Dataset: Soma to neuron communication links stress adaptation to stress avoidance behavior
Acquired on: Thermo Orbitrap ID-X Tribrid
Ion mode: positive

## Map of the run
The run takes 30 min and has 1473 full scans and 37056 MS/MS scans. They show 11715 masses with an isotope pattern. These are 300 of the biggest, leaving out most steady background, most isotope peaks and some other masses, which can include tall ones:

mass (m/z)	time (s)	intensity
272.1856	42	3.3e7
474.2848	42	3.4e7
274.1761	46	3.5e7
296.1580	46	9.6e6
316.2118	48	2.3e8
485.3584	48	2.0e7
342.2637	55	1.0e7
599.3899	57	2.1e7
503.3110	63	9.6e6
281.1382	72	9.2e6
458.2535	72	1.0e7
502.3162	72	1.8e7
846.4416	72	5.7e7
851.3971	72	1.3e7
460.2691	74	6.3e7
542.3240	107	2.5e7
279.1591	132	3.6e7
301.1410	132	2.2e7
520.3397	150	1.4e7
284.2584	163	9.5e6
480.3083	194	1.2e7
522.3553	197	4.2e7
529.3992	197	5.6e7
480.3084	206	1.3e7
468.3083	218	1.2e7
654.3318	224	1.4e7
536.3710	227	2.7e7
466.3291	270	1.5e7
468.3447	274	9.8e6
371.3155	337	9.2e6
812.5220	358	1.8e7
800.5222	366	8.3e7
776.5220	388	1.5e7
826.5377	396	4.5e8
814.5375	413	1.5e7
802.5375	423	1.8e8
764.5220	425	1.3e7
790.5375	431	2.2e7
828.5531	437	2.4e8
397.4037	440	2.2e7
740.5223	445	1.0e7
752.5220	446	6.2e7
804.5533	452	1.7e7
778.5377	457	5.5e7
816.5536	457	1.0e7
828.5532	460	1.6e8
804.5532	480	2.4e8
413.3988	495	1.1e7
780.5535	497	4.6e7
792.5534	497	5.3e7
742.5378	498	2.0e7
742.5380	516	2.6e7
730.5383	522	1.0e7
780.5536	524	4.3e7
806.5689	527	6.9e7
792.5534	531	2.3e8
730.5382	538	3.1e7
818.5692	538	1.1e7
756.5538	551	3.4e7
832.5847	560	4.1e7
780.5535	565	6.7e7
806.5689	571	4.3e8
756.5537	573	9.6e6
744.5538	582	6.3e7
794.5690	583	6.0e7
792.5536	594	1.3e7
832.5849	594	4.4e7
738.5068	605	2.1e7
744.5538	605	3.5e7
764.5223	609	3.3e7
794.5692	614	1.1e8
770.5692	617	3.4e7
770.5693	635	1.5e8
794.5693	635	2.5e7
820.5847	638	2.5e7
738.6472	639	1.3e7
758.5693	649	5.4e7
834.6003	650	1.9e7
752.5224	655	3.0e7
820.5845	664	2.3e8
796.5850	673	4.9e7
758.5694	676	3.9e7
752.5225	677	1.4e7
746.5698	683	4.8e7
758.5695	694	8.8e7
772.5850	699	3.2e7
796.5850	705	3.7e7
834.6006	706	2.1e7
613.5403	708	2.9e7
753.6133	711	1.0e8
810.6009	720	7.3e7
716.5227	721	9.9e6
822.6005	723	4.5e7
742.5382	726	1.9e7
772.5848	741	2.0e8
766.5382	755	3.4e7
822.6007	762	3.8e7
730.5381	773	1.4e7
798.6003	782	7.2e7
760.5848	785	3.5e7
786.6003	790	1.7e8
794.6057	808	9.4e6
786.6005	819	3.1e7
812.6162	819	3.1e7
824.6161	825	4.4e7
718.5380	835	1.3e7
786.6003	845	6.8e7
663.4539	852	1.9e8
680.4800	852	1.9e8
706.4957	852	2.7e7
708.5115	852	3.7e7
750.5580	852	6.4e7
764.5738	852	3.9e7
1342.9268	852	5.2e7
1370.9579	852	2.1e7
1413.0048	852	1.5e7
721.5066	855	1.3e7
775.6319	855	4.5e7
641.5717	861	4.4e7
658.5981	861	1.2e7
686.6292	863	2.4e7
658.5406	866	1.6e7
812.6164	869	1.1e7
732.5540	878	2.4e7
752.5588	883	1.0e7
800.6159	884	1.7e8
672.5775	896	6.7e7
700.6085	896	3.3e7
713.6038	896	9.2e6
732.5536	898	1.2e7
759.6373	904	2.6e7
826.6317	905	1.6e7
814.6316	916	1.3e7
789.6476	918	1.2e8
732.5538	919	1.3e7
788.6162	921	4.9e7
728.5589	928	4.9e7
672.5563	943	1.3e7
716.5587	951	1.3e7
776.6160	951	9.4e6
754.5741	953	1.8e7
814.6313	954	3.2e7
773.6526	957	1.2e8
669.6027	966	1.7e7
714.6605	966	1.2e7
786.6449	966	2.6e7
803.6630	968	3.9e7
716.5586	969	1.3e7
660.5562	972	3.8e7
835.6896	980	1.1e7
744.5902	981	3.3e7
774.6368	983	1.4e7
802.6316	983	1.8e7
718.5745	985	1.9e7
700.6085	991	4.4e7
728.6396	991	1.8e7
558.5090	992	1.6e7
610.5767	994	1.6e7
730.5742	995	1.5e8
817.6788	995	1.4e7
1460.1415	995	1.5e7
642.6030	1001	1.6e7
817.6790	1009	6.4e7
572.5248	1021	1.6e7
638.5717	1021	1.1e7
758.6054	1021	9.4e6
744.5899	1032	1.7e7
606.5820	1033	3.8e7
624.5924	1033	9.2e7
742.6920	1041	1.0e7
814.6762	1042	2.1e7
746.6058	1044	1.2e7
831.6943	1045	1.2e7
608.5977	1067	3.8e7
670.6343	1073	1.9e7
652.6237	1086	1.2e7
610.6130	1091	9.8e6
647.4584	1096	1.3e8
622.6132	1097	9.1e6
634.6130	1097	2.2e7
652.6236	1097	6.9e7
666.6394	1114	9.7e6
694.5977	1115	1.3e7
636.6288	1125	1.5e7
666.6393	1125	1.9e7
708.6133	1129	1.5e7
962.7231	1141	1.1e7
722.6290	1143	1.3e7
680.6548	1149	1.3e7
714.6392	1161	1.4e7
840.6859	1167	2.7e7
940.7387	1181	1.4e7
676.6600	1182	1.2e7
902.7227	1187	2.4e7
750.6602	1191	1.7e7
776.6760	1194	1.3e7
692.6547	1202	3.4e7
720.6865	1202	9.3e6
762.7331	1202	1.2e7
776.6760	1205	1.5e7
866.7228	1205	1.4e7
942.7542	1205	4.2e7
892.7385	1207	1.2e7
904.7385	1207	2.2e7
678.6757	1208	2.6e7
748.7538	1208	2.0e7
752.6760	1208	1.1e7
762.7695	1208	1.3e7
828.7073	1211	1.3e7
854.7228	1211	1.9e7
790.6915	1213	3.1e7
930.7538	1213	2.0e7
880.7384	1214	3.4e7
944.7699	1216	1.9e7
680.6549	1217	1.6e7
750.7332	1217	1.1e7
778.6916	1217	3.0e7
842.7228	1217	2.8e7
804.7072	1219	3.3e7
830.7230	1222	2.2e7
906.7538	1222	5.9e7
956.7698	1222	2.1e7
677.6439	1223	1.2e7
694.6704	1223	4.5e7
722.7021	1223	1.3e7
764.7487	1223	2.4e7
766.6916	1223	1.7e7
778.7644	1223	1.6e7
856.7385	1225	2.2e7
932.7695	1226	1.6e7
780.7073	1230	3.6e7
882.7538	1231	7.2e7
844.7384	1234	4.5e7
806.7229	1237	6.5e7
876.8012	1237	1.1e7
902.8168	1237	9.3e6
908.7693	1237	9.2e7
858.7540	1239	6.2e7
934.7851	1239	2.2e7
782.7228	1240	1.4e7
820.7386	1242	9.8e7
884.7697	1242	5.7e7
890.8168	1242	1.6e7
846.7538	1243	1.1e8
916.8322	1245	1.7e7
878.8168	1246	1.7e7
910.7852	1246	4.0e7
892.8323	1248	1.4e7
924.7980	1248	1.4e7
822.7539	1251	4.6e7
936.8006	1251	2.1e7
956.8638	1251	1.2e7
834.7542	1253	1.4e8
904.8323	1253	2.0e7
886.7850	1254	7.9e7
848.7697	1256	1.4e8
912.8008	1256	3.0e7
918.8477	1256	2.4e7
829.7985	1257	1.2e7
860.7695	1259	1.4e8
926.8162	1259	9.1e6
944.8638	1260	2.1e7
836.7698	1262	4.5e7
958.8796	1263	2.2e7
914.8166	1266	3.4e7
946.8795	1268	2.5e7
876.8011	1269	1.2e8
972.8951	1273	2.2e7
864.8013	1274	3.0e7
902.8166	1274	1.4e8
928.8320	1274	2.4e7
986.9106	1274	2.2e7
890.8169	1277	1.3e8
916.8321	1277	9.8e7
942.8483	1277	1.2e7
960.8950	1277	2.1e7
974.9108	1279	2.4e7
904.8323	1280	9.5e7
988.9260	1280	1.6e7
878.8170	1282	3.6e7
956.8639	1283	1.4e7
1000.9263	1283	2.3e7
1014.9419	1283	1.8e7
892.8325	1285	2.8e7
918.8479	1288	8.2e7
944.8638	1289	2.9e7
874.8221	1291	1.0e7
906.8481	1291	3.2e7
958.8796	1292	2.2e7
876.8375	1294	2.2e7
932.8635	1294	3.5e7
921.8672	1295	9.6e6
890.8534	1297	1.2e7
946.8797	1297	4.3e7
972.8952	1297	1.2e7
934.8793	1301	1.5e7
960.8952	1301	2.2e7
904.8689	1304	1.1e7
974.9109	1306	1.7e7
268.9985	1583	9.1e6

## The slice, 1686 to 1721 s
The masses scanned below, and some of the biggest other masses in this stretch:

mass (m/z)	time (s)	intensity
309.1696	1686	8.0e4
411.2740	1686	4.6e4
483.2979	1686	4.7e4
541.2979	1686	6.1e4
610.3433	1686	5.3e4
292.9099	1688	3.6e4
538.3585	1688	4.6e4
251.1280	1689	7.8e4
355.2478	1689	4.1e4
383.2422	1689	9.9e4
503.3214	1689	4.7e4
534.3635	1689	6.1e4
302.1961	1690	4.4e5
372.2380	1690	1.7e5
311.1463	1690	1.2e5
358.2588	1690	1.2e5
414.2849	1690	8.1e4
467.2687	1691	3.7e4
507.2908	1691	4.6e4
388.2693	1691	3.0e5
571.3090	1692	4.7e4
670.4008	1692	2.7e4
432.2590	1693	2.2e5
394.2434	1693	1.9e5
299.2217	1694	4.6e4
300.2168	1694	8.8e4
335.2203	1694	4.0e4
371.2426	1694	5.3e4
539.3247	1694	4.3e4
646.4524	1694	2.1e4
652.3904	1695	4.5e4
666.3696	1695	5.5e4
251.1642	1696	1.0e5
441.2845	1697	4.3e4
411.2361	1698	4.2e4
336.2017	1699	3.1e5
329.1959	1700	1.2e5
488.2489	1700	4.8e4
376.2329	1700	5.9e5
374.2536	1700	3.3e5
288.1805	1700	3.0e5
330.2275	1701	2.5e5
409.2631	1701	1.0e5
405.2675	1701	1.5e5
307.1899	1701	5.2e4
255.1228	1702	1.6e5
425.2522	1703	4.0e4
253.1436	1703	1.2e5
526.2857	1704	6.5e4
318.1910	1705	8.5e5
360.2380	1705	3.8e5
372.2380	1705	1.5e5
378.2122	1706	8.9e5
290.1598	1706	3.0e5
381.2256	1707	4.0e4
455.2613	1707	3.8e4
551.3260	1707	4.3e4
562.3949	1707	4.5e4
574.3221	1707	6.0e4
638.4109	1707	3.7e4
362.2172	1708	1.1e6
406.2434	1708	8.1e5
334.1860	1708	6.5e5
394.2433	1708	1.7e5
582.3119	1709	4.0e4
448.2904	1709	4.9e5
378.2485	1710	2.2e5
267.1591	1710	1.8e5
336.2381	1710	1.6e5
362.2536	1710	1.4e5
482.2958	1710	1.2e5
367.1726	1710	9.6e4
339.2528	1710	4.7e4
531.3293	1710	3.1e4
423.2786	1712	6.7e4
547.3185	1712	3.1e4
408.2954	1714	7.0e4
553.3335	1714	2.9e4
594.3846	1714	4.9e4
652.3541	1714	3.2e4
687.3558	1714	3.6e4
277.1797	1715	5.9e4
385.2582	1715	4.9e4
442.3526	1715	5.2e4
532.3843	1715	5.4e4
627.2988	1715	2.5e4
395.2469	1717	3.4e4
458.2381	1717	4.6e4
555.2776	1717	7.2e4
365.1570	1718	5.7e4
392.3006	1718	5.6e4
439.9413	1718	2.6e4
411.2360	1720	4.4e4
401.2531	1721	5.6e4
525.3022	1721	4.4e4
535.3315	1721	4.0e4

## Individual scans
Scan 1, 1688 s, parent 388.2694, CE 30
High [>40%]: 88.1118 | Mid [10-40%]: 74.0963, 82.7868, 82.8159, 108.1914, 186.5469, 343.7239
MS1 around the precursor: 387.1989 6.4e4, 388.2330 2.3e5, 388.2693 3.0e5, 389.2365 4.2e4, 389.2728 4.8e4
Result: Tentative composition C20H38NO6+. This scan alone may not settle the call. Estimated probability 0.87. The spectrum may be mixed.
Fragment ions:
74.0963: C4H12N+
88.1118: C5H14N+

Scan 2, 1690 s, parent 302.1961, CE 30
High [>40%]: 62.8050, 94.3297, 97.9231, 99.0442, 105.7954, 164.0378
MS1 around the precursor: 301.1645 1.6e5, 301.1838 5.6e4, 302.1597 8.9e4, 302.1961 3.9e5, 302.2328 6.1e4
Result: Tentative composition C15H28NO5+. Much of the strong signal is not assigned to this ion.

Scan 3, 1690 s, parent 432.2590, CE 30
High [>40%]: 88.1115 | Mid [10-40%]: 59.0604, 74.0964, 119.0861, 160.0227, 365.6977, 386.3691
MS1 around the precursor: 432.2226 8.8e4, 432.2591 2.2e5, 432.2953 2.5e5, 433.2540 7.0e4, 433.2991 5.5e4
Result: Fragments with one fitting formula: 88.1115 C5H14N+, 74.0964 C4H12N+, 59.0604 C2H7N2+. The spectrum may be mixed.

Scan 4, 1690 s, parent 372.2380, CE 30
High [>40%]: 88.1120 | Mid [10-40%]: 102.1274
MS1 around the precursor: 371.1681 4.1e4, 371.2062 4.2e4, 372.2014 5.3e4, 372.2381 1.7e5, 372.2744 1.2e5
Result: Tentative composition C19H34NO6+. This scan alone may not settle the call. Estimated probability 0.77. The spectrum may be mixed.
Fragment ions:
88.1120: C5H14N+
102.1274: C6H16N+

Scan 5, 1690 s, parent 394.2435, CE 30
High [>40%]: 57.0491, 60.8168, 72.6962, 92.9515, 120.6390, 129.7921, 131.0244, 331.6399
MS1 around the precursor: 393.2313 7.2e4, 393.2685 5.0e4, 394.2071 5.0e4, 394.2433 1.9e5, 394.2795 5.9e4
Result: Tentative composition C18H36NO8+. This scan alone may not settle the call. Much of the strong signal is not assigned to this ion.

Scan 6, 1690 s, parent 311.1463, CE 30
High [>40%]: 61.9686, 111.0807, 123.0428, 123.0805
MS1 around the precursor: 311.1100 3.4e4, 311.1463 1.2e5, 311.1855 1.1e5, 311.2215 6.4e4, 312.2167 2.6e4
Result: Tentative composition C14H24NaO6+. Another ion of the same compound would help confirm this. Estimated probability 0.84. The spectrum may be mixed.
Fragment ions:
111.0807: C7H11O+
123.0805: C8H11O+

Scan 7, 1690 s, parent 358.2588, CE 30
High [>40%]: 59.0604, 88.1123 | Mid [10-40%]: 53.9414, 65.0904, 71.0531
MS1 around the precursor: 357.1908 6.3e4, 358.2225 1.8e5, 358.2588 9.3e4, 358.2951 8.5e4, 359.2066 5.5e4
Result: Tentative composition C19H36NO5+. This scan alone may not settle the call. Much of the strong signal is not assigned to this ion. The spectrum may be mixed.

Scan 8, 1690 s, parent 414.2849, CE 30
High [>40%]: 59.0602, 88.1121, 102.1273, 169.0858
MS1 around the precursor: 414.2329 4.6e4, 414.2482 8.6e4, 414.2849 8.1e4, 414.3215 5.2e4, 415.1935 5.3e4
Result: Tentative composition C22H40NO6+. Another ion of the same compound would help confirm this. Estimated probability 0.66. The spectrum may be mixed.
Fragment ions:
88.1121: C5H14N+
102.1273: C6H16N+
169.0858: C9H13O3+

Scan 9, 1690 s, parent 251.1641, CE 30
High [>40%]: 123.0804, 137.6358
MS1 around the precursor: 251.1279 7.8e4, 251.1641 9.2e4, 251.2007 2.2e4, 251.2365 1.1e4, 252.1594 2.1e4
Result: Ion formula C15H23O3+; adduct and structure open. This scan alone may not settle the call. Estimated probability 0.96. The spectrum may be mixed.
Fragment ions:
123.0804: C8H11O+

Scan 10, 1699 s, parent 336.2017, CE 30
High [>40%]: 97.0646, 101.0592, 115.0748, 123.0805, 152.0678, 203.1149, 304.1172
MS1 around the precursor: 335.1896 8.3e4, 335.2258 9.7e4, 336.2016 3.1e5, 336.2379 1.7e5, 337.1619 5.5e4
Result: Ion formula C15H30NO7+; adduct and structure open. Estimated probability 0.92.
Fragment ions:
97.0646: C6H9O+
101.0592: C5H9O2+
115.0748: C6H11O2+
123.0805: C8H11O+

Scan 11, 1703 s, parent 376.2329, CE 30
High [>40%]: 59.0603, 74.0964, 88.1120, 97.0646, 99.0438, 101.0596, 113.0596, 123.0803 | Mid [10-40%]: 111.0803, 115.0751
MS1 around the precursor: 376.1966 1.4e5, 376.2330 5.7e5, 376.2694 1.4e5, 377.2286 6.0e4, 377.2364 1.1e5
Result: Tentative composition C18H34NO7+. Estimated probability 0.65.
Fragment ions:
97.0646: C6H9O+
99.0438: C5H7O2+
101.0596: C5H9O2+
111.0803: C7H11O+
113.0596: C6H9O2+
115.0751: C6H11O2+
123.0803: C8H11O+

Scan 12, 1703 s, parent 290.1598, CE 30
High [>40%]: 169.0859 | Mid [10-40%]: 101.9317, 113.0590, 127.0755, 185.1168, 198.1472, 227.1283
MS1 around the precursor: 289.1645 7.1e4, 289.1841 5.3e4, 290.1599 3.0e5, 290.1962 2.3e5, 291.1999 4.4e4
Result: Ion C13H24NO6+, likely [M+NH4]+ of C13H20O6; structure open. Estimated probability 0.91.
Fragment ions:
113.0590: C6H9O2+
127.0755: C7H11O2+
169.0859: C9H13O3+
185.1168: C10H17O3+
227.1283: C12H19O4+

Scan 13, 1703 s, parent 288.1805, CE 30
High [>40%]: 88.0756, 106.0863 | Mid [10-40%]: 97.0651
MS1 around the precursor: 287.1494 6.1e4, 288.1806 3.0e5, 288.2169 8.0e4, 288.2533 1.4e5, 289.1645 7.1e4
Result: Ion formula C14H26NO5+; adduct and structure open. Estimated probability 0.97.
Fragment ions:
88.0756: C4H10NO+
97.0651: C6H9O+
106.0863: C4H12NO2+

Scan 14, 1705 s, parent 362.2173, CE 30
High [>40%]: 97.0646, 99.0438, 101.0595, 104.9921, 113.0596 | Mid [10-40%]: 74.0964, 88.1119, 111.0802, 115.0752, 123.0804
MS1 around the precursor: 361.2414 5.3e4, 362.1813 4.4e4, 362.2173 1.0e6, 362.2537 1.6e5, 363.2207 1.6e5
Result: Ion formula C17H32NO7+; adduct and structure open. Estimated probability 0.98.
Fragment ions:
97.0646: C6H9O+
99.0438: C5H7O2+
101.0595: C5H9O2+
111.0802: C7H11O+
113.0596: C6H9O2+
115.0752: C6H11O2+
123.0804: C8H11O+

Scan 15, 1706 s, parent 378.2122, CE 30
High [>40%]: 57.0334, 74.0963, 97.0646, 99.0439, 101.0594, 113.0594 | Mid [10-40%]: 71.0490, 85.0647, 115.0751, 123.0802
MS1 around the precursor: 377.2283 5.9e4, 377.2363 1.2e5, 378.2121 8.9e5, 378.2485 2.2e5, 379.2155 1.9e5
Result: Ion formula C17H32NO8+; adduct and structure open. Estimated probability 0.91.
Fragment ions:
57.0334: C3H5O+
71.0490: C4H7O+
85.0647: C5H9O+
97.0646: C6H9O+
99.0439: C5H7O2+
101.0594: C5H9O2+
113.0594: C6H9O2+
115.0751: C6H11O2+
123.0802: C8H11O+

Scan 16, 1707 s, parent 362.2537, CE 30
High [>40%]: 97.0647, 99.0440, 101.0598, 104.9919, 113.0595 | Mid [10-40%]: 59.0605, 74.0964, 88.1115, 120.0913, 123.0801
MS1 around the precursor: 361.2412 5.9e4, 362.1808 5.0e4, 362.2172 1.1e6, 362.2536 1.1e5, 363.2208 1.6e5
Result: Ion formula C18H36NO6+; adduct and structure open. Estimated probability 0.92.
Fragment ions:
74.0964: C4H12N+
88.1115: C5H14N+
97.0647: C6H9O+
99.0440: C5H7O2+
101.0598: C5H9O2+
113.0595: C6H9O2+
123.0801: C8H11O+

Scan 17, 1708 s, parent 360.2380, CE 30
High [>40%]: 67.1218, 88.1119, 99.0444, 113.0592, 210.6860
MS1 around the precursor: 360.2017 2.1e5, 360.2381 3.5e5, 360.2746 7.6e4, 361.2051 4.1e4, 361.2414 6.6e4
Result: Tentative composition C18H34NO6+. Estimated probability 0.90.
Fragment ions:
88.1119: C5H14N+
99.0444: C5H7O2+
113.0592: C6H9O2+

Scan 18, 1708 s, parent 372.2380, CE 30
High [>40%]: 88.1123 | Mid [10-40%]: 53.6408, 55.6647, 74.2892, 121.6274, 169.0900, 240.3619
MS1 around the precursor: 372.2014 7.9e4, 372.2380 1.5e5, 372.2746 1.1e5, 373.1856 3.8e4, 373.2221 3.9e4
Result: Tentative composition C19H34NO6+. This scan alone may not settle the call. Much of the strong signal is not assigned to this ion. The spectrum may be mixed.

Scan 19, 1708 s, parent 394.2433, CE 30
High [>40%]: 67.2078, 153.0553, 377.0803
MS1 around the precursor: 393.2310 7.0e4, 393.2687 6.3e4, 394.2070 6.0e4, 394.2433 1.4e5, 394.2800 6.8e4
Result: Tentative composition C18H36NO8+. Another ion of the same compound would help confirm this. Much of the strong signal is not assigned to this ion. The spectrum may be mixed.

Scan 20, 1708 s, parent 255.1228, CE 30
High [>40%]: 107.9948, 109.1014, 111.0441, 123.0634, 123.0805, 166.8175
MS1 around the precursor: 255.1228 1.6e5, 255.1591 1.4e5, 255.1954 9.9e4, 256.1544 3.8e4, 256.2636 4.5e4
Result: Tentative composition C13H19O5+. This scan alone may not settle the call. Estimated probability 0.71. The spectrum may be mixed.
Fragment ions:
109.1014: C8H13+
111.0441: C6H7O2+
123.0805: C8H11O+

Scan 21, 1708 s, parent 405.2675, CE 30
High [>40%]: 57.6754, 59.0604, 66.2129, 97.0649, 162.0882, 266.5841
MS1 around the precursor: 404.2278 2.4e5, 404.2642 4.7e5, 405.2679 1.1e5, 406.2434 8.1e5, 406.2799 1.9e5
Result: Tentative composition C20H38NO7+. What was isolated is the M+1 isotope of that ion.

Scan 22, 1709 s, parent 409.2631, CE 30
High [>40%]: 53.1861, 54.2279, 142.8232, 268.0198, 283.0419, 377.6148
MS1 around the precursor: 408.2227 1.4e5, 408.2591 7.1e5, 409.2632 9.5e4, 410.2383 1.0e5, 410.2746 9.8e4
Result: Tentative composition C19H38NO8+. What was isolated is the M+1 isotope of that ion. The spectrum may be mixed.

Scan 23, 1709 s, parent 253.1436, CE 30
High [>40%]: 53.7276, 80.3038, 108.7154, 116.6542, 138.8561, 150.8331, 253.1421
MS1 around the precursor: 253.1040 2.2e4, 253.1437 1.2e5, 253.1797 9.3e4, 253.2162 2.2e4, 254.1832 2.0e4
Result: Tentative composition C14H21O4+. Another ion of the same compound would help confirm this. Much of the strong signal is not assigned to this ion. The spectrum may be mixed.

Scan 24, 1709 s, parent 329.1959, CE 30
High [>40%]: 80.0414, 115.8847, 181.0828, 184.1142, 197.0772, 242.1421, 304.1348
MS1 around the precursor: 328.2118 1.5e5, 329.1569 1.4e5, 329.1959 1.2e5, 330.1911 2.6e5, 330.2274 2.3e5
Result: Tentative composition C17H29O6+. Another ion of the same compound would help confirm this. Much of the strong signal is not assigned to this ion. The spectrum may be mixed.

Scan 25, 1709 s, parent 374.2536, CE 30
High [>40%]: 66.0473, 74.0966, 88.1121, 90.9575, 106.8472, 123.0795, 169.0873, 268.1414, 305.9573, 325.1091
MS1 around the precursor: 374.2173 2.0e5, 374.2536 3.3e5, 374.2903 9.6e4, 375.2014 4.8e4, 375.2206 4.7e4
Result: Tentative composition C19H36NO6+. This scan alone may not settle the call. The spectrum may be mixed.

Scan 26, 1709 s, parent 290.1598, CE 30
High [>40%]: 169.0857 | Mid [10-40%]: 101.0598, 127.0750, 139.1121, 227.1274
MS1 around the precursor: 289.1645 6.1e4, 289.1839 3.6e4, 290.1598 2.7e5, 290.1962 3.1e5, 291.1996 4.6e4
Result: Ion formula C13H24NO6+; adduct and structure open. Estimated probability 0.95.
Fragment ions:
101.0598: C5H9O2+
127.0750: C7H11O2+
139.1121: C9H15O+
169.0857: C9H13O3+
227.1274: C12H19O4+

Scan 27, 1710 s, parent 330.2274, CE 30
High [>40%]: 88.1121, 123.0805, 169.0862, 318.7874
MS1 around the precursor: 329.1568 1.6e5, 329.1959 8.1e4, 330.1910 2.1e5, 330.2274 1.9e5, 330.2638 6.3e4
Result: Ion formula C17H32NO5+; adduct and structure open. Estimated probability 1.00.
Candidates for C17H28O5 [M+NH4]+, with the chance of each:
Arteether, CCOC1OC2OC3(C)CCC4C(C)CCC(C1C)C24OO3 (0.16)
none of these (0.84)
Fragment ions:
88.1121: C5H14N+
123.0805: C8H11O+
169.0862: C9H13O3+

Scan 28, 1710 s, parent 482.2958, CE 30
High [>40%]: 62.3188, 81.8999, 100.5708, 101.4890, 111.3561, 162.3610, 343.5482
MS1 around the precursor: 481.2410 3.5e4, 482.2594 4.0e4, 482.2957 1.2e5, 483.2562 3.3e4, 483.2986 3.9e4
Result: Tentative composition C22H44NO10+. Another ion of the same compound would help confirm this. Much of the strong signal is not assigned to this ion.

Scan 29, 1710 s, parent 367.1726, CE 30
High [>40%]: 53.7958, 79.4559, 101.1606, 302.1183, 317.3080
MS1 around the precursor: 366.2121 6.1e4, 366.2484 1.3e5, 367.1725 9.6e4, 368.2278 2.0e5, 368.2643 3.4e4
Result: Ion formula C17H28NaO7+; adduct and structure open. Another ion of the same compound would help confirm this. Much of the strong signal is not assigned to this ion.

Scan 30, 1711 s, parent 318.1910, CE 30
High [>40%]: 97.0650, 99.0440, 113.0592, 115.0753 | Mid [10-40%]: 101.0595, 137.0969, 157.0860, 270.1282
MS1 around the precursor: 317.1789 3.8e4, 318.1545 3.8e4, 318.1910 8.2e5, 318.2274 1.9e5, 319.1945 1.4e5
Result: Ion C15H28NO6+, likely [M+NH4]+ of C15H24O6; structure open. Estimated probability 0.90.
Fragment ions:
97.0650: C6H9O+
99.0440: C5H7O2+
101.0595: C5H9O2+
113.0592: C6H9O2+
115.0753: C6H11O2+
137.0969: C9H13O+
157.0860: C8H13O3+

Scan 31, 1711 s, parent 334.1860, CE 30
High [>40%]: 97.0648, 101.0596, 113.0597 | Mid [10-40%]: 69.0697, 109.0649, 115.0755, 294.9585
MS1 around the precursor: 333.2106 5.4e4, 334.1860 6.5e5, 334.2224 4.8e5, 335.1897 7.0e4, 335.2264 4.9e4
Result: Ion formula C15H28NO7+; adduct and structure open. Estimated probability 0.97.
Fragment ions:
69.0697: C5H9+
97.0648: C6H9O+
101.0596: C5H9O2+
109.0649: C7H9O+
113.0597: C6H9O2+
115.0755: C6H11O2+

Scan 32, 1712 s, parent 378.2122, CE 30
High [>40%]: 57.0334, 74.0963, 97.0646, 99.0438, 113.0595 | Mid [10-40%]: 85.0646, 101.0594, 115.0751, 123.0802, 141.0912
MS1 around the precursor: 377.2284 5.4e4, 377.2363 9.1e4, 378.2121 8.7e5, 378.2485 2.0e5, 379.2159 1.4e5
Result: Ion formula C17H32NO8+; adduct and structure open. Estimated probability 0.91.
Fragment ions:
57.0334: C3H5O+
85.0646: C5H9O+
97.0646: C6H9O+
99.0438: C5H7O2+
101.0594: C5H9O2+
113.0595: C6H9O2+
115.0751: C6H11O2+
123.0802: C8H11O+
141.0912: C8H13O2+

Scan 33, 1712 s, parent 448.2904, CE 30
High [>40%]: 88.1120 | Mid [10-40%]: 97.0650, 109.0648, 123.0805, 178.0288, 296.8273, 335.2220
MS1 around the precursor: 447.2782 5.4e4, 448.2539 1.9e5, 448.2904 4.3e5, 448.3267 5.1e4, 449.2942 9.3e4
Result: The ion is best explained as C22H42NO8+.
Fragment ions:
97.0650: C6H9O+
109.0648: C7H9O+
123.0805: C8H11O+
335.2220: C20H31O4+

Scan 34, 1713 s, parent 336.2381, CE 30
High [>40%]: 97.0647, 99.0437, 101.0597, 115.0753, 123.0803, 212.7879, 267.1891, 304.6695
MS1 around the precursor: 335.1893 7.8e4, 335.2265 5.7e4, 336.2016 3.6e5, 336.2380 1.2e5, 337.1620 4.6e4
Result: Ion formula C16H34NO6+; adduct and structure open. Estimated probability 0.98.
Fragment ions:
97.0647: C6H9O+
99.0437: C5H7O2+
101.0597: C5H9O2+
115.0753: C6H11O2+
123.0803: C8H11O+

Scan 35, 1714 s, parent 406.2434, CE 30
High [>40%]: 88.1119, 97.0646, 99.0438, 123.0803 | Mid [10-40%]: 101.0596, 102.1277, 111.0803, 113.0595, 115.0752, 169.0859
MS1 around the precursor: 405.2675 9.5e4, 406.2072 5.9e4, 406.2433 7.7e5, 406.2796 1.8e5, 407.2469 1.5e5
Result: Tentative composition C19H36NO8+. Estimated probability 0.76.
Fragment ions:
97.0646: C6H9O+
99.0438: C5H7O2+
101.0596: C5H9O2+
111.0803: C7H11O+
113.0595: C6H9O2+
115.0752: C6H11O2+
123.0803: C8H11O+
169.0859: C9H13O3+

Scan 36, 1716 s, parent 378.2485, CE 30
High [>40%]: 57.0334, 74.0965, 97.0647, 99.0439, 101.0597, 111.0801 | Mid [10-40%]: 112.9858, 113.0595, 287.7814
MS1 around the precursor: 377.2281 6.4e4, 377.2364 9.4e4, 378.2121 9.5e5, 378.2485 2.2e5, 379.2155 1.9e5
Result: Ion formula C18H36NO7+; adduct and structure open. Estimated probability 0.90.
Fragment ions:
57.0334: C3H5O+
97.0647: C6H9O+
99.0439: C5H7O2+
101.0597: C5H9O2+
111.0801: C7H11O+
112.9858: C4HO4+
113.0595: C6H9O2+

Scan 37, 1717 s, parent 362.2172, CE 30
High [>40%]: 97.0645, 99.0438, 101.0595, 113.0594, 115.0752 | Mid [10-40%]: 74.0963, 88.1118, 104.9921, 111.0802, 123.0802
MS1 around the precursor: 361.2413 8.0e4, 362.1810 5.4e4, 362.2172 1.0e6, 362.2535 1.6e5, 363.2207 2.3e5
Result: Ion formula C17H32NO7+; adduct and structure open. Estimated probability 0.98.
Fragment ions:
97.0645: C6H9O+
99.0438: C5H7O2+
101.0595: C5H9O2+
111.0802: C7H11O+
113.0594: C6H9O2+
115.0752: C6H11O2+
123.0802: C8H11O+

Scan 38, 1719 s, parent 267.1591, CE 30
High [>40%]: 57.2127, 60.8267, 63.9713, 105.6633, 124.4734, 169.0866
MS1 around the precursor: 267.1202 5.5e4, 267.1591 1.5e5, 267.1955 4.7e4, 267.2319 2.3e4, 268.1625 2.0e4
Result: Ion formula C15H23O4+; adduct and structure open. This scan alone may not settle the call. Much of the strong signal is not assigned to this ion. The spectrum may be mixed.

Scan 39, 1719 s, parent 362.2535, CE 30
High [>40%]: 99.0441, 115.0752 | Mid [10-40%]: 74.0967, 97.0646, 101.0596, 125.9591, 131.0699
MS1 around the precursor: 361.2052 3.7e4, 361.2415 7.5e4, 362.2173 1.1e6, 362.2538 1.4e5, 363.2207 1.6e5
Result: Ion formula C18H36NO6+; adduct and structure open. Estimated probability 0.92.
Fragment ions:
74.0967: C4H12N+
97.0646: C6H9O+
99.0441: C5H7O2+
101.0596: C5H9O2+
115.0752: C6H11O2+
131.0699: C6H11O3+

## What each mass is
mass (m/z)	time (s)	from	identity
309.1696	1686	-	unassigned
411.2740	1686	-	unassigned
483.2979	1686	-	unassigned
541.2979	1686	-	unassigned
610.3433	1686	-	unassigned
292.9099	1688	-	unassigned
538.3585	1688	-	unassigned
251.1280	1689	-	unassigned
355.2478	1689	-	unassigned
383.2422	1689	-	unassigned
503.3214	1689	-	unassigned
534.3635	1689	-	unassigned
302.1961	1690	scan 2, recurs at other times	tentatively C15H28NO5+ (the spectrum may be mixed) (perhaps background, or a peak's tail)
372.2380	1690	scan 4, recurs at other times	tentatively C19H34NO6+ (the spectrum may be mixed) (perhaps background, or a peak's tail)
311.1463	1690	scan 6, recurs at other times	tentatively C14H24NaO6+ (the spectrum may be mixed) (perhaps background, or a peak's tail)
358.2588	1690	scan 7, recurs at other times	tentatively C19H36NO5+ (the spectrum may be mixed) (perhaps background, or a peak's tail)
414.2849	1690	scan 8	tentatively C22H40NO6+ (the spectrum may be mixed)
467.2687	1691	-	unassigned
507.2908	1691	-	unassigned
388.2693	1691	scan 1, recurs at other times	tentatively C20H38NO6+ (the spectrum may be mixed) (perhaps background, or a peak's tail)
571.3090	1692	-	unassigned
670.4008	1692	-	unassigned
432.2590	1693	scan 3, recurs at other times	unassigned (perhaps background, or a peak's tail)
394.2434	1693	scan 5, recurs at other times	tentatively C18H36NO8+ (the spectrum may be mixed) (perhaps background, or a peak's tail)
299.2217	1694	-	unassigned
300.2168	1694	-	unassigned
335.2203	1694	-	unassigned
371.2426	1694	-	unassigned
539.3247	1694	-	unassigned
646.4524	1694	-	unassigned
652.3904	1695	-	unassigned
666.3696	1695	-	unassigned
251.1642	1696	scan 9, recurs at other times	probably C15H23O3+ (the spectrum may be mixed) (perhaps background, or a peak's tail)
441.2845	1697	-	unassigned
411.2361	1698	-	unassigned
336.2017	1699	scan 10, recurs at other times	C15H30NO7+ (perhaps background, or a peak's tail)
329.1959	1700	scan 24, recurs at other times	tentatively C17H29O6+ (the spectrum may be mixed) (perhaps background, or a peak's tail)
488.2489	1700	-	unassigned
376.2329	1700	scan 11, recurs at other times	tentatively C18H34NO7+ (perhaps background, or a peak's tail)
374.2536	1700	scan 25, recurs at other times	tentatively C19H36NO6+ (the spectrum may be mixed) (perhaps background, or a peak's tail)
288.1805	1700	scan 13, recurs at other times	C14H26NO5+ (perhaps background, or a peak's tail)
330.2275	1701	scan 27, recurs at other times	C17H32NO5+ (perhaps background, or a peak's tail)
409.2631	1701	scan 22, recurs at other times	perhaps an isotope peak of C19H38NO8+ (perhaps background, or a peak's tail)
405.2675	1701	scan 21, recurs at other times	perhaps an isotope peak of C20H38NO7+ (perhaps background, or a peak's tail)
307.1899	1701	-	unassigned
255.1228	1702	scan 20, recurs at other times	tentatively C13H19O5+ (the spectrum may be mixed) (perhaps background, or a peak's tail)
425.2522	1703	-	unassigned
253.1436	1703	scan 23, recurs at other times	tentatively C14H21O4+ (the spectrum may be mixed) (perhaps background, or a peak's tail)
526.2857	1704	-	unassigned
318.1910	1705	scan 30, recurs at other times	probably C15H24O6 [M+NH4]+ (perhaps background, or a peak's tail)
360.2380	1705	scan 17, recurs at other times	tentatively C18H34NO6+ (perhaps background, or a peak's tail)
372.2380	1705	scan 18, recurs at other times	tentatively C19H34NO6+ (the spectrum may be mixed) (perhaps background, or a peak's tail)
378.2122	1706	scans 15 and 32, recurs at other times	C17H32NO8+ (perhaps background, or a peak's tail)
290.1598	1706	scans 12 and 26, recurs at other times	probably C13H20O6 [M+NH4]+ (perhaps background, or a peak's tail)
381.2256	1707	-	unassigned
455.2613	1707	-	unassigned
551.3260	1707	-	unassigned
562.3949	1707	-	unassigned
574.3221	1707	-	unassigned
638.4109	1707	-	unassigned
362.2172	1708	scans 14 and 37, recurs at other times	C17H32NO7+ (perhaps background, or a peak's tail)
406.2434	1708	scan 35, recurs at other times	tentatively C19H36NO8+ (perhaps background, or a peak's tail)
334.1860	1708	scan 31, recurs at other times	C15H28NO7+ (perhaps background, or a peak's tail)
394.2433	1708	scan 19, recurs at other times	tentatively C18H36NO8+ (the spectrum may be mixed) (perhaps background, or a peak's tail)
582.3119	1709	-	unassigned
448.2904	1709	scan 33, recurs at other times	C22H42NO8+ (perhaps background, or a peak's tail)
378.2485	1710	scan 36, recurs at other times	C18H36NO7+ (perhaps background, or a peak's tail)
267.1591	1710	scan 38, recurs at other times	probably C15H23O4+ (the spectrum may be mixed) (perhaps background, or a peak's tail)
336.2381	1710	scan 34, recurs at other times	C16H34NO6+ (perhaps background, or a peak's tail)
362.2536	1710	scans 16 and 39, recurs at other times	C18H36NO6+ (perhaps background, or a peak's tail)
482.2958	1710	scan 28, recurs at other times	tentatively C22H44NO10+ (the spectrum may be mixed) (perhaps background, or a peak's tail)
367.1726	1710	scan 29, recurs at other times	probably C17H28NaO7+ (the spectrum may be mixed) (perhaps background, or a peak's tail)
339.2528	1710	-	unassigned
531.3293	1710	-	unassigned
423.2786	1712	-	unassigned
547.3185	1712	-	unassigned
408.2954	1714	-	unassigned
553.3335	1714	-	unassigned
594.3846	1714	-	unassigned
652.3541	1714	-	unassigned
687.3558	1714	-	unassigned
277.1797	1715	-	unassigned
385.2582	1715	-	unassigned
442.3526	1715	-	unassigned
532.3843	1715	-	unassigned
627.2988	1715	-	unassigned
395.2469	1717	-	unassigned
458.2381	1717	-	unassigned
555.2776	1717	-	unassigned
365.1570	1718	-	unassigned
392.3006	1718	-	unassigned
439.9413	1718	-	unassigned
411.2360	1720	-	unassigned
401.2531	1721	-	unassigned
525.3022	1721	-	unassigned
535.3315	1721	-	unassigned